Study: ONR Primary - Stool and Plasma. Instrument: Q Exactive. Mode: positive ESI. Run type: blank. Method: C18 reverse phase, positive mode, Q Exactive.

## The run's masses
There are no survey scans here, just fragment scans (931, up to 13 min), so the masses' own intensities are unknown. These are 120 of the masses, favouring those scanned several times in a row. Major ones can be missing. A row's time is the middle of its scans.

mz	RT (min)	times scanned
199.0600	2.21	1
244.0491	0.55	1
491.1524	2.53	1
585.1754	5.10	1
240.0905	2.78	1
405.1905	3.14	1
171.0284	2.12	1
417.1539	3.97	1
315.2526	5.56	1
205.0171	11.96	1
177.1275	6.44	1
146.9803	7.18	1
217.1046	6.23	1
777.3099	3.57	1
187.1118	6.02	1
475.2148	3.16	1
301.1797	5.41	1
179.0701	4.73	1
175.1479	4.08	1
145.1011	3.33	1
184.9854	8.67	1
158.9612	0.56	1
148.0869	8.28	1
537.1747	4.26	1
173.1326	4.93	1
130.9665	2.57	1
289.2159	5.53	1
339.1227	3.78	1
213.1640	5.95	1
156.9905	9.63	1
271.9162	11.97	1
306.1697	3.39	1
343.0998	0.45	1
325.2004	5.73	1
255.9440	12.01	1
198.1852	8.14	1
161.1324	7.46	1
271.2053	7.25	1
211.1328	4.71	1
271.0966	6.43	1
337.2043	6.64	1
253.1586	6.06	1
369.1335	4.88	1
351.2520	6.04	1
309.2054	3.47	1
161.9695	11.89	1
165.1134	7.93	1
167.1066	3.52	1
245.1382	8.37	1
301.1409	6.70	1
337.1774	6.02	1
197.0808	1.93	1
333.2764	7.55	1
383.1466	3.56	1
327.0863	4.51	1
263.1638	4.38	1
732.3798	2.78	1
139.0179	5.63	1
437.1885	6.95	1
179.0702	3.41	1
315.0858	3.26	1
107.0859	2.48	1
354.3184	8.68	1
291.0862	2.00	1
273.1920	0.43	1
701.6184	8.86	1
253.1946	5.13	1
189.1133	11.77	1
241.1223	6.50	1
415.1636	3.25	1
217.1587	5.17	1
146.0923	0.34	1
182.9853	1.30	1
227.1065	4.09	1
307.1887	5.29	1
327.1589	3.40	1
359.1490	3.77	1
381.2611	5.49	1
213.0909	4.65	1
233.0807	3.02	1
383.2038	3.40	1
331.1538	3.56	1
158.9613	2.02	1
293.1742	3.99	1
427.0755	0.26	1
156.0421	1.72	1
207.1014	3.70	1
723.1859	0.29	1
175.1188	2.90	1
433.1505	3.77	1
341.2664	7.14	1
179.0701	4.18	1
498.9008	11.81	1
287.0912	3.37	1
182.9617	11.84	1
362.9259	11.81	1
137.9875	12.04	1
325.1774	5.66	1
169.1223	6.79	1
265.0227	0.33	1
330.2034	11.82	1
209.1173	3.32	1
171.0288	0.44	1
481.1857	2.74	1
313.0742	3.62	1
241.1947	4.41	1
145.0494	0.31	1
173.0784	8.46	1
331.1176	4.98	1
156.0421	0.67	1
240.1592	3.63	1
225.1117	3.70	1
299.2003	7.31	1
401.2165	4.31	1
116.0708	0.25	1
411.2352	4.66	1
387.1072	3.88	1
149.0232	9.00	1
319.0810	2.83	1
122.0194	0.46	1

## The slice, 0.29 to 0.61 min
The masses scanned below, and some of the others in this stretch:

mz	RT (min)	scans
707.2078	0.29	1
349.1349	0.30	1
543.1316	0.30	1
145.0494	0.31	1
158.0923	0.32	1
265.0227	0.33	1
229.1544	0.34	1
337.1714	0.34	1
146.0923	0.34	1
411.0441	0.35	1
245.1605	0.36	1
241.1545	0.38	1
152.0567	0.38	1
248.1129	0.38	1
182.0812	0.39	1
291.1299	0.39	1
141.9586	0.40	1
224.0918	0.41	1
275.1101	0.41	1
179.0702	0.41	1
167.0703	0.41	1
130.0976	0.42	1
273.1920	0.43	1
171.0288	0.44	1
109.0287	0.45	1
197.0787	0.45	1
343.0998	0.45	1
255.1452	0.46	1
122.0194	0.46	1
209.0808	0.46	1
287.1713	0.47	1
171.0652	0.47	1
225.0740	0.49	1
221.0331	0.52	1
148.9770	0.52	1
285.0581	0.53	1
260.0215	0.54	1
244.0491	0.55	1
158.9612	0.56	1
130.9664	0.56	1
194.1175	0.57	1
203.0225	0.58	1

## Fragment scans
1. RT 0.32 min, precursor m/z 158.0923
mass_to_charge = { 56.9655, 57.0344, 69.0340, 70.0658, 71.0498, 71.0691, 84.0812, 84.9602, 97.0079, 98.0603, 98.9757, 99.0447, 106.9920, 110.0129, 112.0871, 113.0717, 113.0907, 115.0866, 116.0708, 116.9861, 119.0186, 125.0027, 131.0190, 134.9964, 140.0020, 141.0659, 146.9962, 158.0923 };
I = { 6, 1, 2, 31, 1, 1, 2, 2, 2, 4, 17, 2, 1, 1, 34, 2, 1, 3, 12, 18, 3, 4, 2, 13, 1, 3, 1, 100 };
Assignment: Ion C6H12N3O2+, likely [M+H]+ of C6H11N3O2; structure open. Class: Carboxylic acids and derivatives.
Chance of each structure for C6H11N3O2 [M+H]+:
- NC1=NCCCC(C(=O)O)N1: 18%
- none of these: 82%
Peaks:
- 69.0340 C4H5O+ loss of C2H7N3O
- 70.0658 C4H8N+ loss of C2H4N2O2
- 84.0812 C5H10N+ loss of CH2N2O2
- 98.0603 C5H8NO+ loss of CH4N2O
- 99.0447 C5H7O2+ loss of CH5N3
- 112.0871 C5H10N3+ loss of CH2O2
- 113.0717 C5H9N2O+ loss of CH3NO
- 115.0866 C5H11N2O+ loss of HNCO
- 116.0708 C5H10NO2+ loss of CH2N2
- 141.0659 C6H9N2O2+ loss of NH3
- 158.0923 C6H12N3O2+ (precursor)

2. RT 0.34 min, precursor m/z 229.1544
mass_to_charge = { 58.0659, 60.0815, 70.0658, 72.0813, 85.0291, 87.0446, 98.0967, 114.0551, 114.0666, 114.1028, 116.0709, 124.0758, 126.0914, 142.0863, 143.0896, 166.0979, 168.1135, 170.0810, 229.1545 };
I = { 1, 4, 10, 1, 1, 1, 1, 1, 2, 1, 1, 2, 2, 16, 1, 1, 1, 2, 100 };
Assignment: [M]+ of C11H21N2O3; best candidate, uncertain: Tmap, CC(C(=O)N1CCCC1C(=O)[O-])[N+](C)(C)C.
Chance of each structure for C11H20N2O3 [M]+:
- Tmap, CC(C(=O)N1CCCC1C(=O)[O-])[N+](C)(C)C: 69%
- none of these: 31%
Peaks:
- 58.0659 C3H8N+
- 60.0815 C3H10N+
- 70.0658 C4H8N+
- 72.0813 C4H10N+
- 98.0967 C6H12N+
- 114.0551 C5H8NO2+
- 116.0709 C5H10NO2+
- 124.0758 C7H10NO+
- 126.0914 C7H12NO+
- 142.0863 C7H12NO2+ loss of C4H9NO
- 170.0810 C8H12NO3+ loss of C3H9N
- 229.1545 C11H21N2O3+ (precursor)

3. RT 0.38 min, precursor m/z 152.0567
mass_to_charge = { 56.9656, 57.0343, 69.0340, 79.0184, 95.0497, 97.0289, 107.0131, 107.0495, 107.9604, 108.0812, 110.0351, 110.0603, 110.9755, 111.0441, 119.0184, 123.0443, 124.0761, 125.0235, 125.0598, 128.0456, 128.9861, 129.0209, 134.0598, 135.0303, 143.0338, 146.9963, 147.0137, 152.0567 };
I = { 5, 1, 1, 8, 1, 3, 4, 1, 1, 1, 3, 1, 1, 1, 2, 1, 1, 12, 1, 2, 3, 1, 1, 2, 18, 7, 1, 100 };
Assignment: Composition C5H6N5O+; not identified further. This scan alone may not settle the call.

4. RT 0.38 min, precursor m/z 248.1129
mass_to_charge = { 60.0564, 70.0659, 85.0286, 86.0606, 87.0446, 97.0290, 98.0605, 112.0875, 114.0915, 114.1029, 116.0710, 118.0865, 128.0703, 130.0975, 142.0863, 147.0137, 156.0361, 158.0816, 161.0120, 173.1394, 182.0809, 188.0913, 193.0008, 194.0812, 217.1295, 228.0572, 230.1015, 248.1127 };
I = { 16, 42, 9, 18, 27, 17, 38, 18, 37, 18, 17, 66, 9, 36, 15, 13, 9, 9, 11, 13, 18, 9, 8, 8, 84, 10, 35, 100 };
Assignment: Composition C10H18NO6+; not identified further.
Peaks:
- 70.0659 C4H8N+
- 85.0286 C4H5O2+
- 86.0606 C4H8NO+
- 87.0446 C4H7O2+
- 97.0290 C5H5O2+
- 98.0605 C5H8NO+
- 114.0915 C6H12NO+
- 116.0710 C5H10NO2+
- 118.0865 C5H12NO2+
- 128.0703 C6H10NO2+
- 142.0863 C7H12NO2+
- 158.0816 C7H12NO3+ loss of C3H6O3
- 182.0809 C9H12NO3+
- 188.0913 C8H14NO4+ loss of C2H4O2
- 194.0812 C10H12NO3+ loss of 3 H2O
- 248.1127 C10H18NO6+ (precursor)

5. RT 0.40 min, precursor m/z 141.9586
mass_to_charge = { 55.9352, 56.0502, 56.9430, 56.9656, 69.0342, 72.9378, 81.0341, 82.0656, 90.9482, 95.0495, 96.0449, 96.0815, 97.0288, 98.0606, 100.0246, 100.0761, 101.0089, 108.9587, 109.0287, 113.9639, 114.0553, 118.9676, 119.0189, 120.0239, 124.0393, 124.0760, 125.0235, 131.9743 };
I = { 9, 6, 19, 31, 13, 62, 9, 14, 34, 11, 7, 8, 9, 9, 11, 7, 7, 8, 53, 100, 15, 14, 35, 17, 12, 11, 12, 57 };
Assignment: Probably not a sample metabolite as such: iron adduct ion, FeC3H4NO2+. This scan alone may not settle the call.

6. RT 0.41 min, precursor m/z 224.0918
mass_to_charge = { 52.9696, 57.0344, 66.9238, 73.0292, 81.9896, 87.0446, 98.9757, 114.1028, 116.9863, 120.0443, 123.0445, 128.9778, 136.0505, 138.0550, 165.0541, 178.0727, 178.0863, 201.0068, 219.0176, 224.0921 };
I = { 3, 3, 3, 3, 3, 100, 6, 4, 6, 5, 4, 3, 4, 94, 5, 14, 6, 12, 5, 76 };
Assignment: Ion C11H14NO4+, likely [M+H]+ of C11H13NO4; structure open.
Peaks:
- 87.0446 C4H7O2+
- 120.0443 C7H6NO+
- 138.0550 C7H8NO2+ loss of C4H6O2
- 165.0541 C9H9O3+ loss of C2H5NO
- 178.0863 C10H12NO2+ loss of CH2O2
- 224.0921 C11H14NO4+ (precursor)

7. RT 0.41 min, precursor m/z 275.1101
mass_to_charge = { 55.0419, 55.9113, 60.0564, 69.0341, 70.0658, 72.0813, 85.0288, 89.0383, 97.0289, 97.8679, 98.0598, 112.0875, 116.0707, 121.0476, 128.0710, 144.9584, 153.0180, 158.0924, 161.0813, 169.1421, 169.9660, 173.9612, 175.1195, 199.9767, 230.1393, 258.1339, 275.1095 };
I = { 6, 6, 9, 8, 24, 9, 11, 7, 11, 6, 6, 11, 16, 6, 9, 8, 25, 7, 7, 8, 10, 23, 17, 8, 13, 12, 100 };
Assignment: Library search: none. No formula scored well. Fragments with one fitting formula: 161.0813 C7H13O4+, 158.0924 C6H12N3O2+, 128.0710 C6H10NO2+, 116.0707 C5H10NO2+, 98.0598 C5H8NO+, 97.0289 C5H5O2+, 89.0383 C7H5+, 85.0288 C4H5O2+, 72.0813 C4H10N+, 69.0341 C4H5O+.

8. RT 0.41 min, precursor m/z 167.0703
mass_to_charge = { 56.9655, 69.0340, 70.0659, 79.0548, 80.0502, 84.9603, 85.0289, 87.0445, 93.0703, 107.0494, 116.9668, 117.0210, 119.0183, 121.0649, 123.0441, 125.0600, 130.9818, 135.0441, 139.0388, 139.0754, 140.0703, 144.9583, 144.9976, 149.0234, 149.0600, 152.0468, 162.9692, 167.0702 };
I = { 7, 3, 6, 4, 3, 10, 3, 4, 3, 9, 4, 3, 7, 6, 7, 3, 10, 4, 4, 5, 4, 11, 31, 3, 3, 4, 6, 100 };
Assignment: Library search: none. No formula scored well. Precursor loses CO to 139.0754, C2H4 to 139.0388, CH2O2 to 121.0649, C2H4O2 to 107.0494. Fragments with one fitting formula: 139.0388 C7H7O3+, 125.0600 C7H9O2+, 123.0441 C7H7O2+, 121.0649 C8H9O+, 107.0494 C7H7O+, 93.0703 C7H9+, 87.0445 C4H7O2+, 85.0289 C4H5O2+, 79.0548 C6H7+, 69.0340 C4H5O+.

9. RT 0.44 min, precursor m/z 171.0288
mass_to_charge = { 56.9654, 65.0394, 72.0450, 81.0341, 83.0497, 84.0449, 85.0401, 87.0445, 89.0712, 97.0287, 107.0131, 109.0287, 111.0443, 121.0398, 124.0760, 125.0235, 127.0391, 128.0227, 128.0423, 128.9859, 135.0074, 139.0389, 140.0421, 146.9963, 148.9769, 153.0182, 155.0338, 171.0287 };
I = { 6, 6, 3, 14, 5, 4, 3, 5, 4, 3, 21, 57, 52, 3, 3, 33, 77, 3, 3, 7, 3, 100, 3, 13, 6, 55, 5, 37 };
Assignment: Ion C7H7O5+, likely [M+H]+ of C7H6O5; structure open.
Chance of each structure for C7H6O5 [M+H]+:
- Gallic acid, O=C(O)c1cc(O)c(O)c(O)c1: 13%
- none of these: 87%
Peaks:
- 65.0394 C5H5+
- 81.0341 C5H5O+ loss of C2H2O4
- 83.0497 C5H7O+ loss of C2O4
- 87.0445 C4H7O2+ loss of C3O3
- 109.0287 C6H5O2+ loss of CH2O3
- 125.0235 C6H5O3+ loss of CH2O2
- 127.0391 C6H7O3+ loss of CO2
- 153.0182 C7H5O4+ loss of H2O
- 171.0287 C7H7O5+ (precursor)

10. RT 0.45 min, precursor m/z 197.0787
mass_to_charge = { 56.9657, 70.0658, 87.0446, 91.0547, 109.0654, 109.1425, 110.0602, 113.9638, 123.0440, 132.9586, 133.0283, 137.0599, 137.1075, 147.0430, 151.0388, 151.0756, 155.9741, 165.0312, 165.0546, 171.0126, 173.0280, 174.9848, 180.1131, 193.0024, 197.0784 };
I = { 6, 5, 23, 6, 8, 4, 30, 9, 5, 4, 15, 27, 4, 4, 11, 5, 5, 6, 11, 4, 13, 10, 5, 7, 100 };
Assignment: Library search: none. No formula scored well. Fragments with one fitting formula: 151.0388 C8H7O3+, 123.0440 C7H7O2+, 87.0446 C4H7O2+.

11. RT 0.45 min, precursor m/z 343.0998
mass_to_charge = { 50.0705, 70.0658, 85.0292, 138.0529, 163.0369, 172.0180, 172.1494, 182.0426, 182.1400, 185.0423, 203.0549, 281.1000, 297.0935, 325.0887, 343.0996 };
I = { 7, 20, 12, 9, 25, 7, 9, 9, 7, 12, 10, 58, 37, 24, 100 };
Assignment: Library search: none. No formula scored well. Precursor loses H2O to 325.0887, C6H12O6 to 163.0369.

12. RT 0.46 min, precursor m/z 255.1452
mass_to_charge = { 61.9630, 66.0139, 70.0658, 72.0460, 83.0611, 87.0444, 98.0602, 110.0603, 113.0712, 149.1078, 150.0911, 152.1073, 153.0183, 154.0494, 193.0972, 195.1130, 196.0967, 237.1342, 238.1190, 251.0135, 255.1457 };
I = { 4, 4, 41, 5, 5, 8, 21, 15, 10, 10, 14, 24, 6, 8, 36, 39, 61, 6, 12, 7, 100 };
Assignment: Ion C11H19N4O3+, likely [M+H]+ of C11H18N4O3; structure open.
Peaks:
- 70.0658 C4H8N+
- 83.0611 C4H7N2+
- 87.0444 C4H7O2+
- 98.0602 C5H8NO+
- 110.0603 C6H8NO+
- 113.0712 C5H9N2O+
- 149.1078 C9H13N2+
- 150.0911 C9H12NO+
- 152.1073 C9H14NO+
- 154.0494 C7H8NO3+
- 193.0972 C10H13N2O2+ loss of CH6N2O
- 195.1130 C10H15N2O2+ loss of CH4N2O
- 196.0967 C10H14NO3+ loss of CH5N3
- 237.1342 C11H17N4O2+ loss of H2O
- 238.1190 C11H16N3O3+ loss of NH3
- 255.1457 C11H19N4O3+ (precursor)

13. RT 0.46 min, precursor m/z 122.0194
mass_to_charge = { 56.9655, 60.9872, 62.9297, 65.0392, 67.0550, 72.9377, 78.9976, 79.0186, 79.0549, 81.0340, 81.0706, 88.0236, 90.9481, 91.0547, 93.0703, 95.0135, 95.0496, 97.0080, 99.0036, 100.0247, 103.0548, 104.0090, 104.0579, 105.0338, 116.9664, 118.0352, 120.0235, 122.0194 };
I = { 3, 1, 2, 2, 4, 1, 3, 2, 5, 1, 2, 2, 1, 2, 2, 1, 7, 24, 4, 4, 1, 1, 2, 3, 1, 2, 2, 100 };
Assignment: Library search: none. No formula scored well.

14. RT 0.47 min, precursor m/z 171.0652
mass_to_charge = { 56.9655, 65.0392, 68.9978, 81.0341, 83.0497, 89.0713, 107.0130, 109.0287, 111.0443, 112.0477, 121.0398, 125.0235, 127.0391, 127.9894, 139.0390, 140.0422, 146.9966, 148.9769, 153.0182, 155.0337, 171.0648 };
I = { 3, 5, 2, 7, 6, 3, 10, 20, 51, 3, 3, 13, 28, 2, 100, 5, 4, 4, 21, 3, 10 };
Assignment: Ion C8H11O4+, likely [M+H]+ of C8H10O4; structure open.
Peaks:
- 65.0392 C5H5+
- 81.0341 C5H5O+ loss of C3H6O3
- 83.0497 C5H7O+ loss of C3H4O3
- 109.0287 C6H5O2+ loss of C2H6O2
- 111.0443 C6H7O2+ loss of C2H4O2
- 125.0235 C6H5O3+ loss of C2H6O
- 127.0391 C6H7O3+ loss of C2H4O
- 139.0390 C7H7O3+ loss of CH4O
- 171.0648 C8H11O4+ (precursor)

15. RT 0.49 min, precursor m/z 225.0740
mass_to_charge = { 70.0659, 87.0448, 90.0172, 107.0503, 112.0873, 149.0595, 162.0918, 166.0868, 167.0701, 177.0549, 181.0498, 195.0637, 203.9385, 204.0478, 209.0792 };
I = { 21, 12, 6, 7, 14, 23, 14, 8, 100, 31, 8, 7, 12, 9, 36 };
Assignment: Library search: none. No formula scored well. Fragments with one fitting formula: 112.0873 C5H10N3+.

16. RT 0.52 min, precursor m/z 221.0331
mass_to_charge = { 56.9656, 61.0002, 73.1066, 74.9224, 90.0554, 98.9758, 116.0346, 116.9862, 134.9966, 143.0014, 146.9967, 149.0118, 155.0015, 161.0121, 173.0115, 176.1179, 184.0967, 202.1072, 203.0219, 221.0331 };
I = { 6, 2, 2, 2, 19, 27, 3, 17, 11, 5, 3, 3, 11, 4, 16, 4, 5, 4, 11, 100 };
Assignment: Probably not a sample metabolite as such: calcium adduct ion, CaC6H13O6+.

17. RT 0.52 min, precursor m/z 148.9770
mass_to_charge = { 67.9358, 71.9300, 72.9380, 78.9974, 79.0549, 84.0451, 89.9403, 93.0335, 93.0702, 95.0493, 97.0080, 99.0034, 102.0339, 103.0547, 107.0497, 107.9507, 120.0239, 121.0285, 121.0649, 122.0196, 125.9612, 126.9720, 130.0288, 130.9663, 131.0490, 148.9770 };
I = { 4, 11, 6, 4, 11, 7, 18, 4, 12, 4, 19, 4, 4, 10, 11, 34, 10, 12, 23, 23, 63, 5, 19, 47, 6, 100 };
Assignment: Probably not a sample metabolite as such: iron adduct ion, FeC2H7NO3+.

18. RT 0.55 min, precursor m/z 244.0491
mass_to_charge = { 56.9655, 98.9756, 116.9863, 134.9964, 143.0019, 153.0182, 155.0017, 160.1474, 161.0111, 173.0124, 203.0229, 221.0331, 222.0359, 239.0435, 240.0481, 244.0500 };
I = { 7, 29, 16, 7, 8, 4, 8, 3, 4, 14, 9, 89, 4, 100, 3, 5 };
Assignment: Reads as metal adduct ion.

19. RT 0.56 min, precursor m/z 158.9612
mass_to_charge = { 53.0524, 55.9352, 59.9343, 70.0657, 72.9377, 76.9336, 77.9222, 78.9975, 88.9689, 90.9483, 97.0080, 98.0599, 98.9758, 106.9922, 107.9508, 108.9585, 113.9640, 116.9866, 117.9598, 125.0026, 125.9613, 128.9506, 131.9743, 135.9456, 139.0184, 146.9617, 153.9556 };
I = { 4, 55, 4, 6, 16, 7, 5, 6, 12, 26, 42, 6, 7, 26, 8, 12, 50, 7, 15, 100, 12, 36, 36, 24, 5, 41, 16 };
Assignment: Reads as inorganic or metal-containing ion.

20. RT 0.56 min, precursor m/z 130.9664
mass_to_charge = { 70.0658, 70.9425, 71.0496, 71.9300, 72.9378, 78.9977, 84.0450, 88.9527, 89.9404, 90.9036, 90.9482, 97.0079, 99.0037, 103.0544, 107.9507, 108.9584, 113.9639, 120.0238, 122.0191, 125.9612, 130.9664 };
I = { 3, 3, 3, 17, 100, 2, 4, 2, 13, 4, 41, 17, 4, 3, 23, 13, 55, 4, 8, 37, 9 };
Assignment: Reads as inorganic or metal-containing ion.

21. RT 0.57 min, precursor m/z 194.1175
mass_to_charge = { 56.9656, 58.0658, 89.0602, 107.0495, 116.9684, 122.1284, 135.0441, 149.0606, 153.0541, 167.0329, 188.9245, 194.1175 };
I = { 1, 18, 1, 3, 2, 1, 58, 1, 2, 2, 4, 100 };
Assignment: [M]+ of C11H16NO2; best candidate, uncertain: (4-carboxyphenyl)methyl-trimethylazanium, C[N+](C)(C)Cc1ccc(C(=O)O)cc1.
Chance of each structure for C11H16NO2 [M]+:
- (4-carboxyphenyl)methyl-trimethylazanium, C[N+](C)(C)Cc1ccc(C(=O)O)cc1: 57%
- (3-carboxyphenyl)methyl-trimethylazanium, C[N+](C)(C)Cc1cccc(C(=O)O)c1: 6%
- none of these: 37%
Peaks:
- 58.0658 C3H8N+
- 107.0495 C7H7O+ loss of C4H9NO
- 135.0441 C8H7O2+ loss of C3H9N
- 194.1175 C11H16NO2+ (precursor)

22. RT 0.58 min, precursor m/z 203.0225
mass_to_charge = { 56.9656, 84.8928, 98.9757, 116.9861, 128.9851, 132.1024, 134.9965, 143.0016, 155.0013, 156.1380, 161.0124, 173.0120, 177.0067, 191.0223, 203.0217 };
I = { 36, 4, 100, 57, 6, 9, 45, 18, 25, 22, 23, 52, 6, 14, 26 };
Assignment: Probably not a sample metabolite as such: calcium adduct ion, CaC6H11O5+. This scan alone may not settle the call.

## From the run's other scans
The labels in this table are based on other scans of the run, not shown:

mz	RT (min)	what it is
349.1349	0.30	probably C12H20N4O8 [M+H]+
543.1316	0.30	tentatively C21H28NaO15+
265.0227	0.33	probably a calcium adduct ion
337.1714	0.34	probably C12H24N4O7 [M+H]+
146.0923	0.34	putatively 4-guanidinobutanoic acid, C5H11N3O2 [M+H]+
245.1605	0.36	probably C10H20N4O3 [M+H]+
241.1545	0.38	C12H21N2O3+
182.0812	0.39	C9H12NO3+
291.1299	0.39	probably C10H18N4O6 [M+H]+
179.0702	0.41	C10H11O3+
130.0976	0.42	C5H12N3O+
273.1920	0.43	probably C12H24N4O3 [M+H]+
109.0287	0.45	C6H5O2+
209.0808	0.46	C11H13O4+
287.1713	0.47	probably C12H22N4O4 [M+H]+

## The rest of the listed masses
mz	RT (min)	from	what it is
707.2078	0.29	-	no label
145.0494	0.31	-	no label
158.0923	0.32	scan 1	probably C6H11N3O2 [M+H]+
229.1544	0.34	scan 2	tentatively Tmap, C11H21N2O3 [M]+
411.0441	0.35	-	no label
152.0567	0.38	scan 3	probably C5H6N5O+
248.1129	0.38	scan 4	C10H18NO6+
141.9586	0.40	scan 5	probably an iron adduct ion
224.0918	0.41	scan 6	probably C11H13NO4 [M+H]+
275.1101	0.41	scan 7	no label
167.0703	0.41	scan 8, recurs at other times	no label (perhaps background, or a peak's tail)
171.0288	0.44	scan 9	probably C7H6O5 [M+H]+
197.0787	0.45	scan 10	no label
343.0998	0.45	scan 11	no label
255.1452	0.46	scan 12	probably C11H18N4O3 [M+H]+
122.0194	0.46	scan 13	no label
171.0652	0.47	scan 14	probably C8H10O4 [M+H]+
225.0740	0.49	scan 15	no label
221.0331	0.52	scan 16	probably a calcium adduct ion
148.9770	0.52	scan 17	probably an iron adduct ion
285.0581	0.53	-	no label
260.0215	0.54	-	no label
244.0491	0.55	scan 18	probably a metal adduct ion
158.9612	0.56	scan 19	probably an inorganic or metal-containing ion
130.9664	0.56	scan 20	probably an inorganic or metal-containing ion
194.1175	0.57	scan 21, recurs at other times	tentatively (4-carboxyphenyl)methyl-trimethylazanium, C11H16NO2 [M]+, usually a lab contaminant (perhaps background, or a peak's tail)
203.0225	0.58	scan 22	probably a calcium adduct ion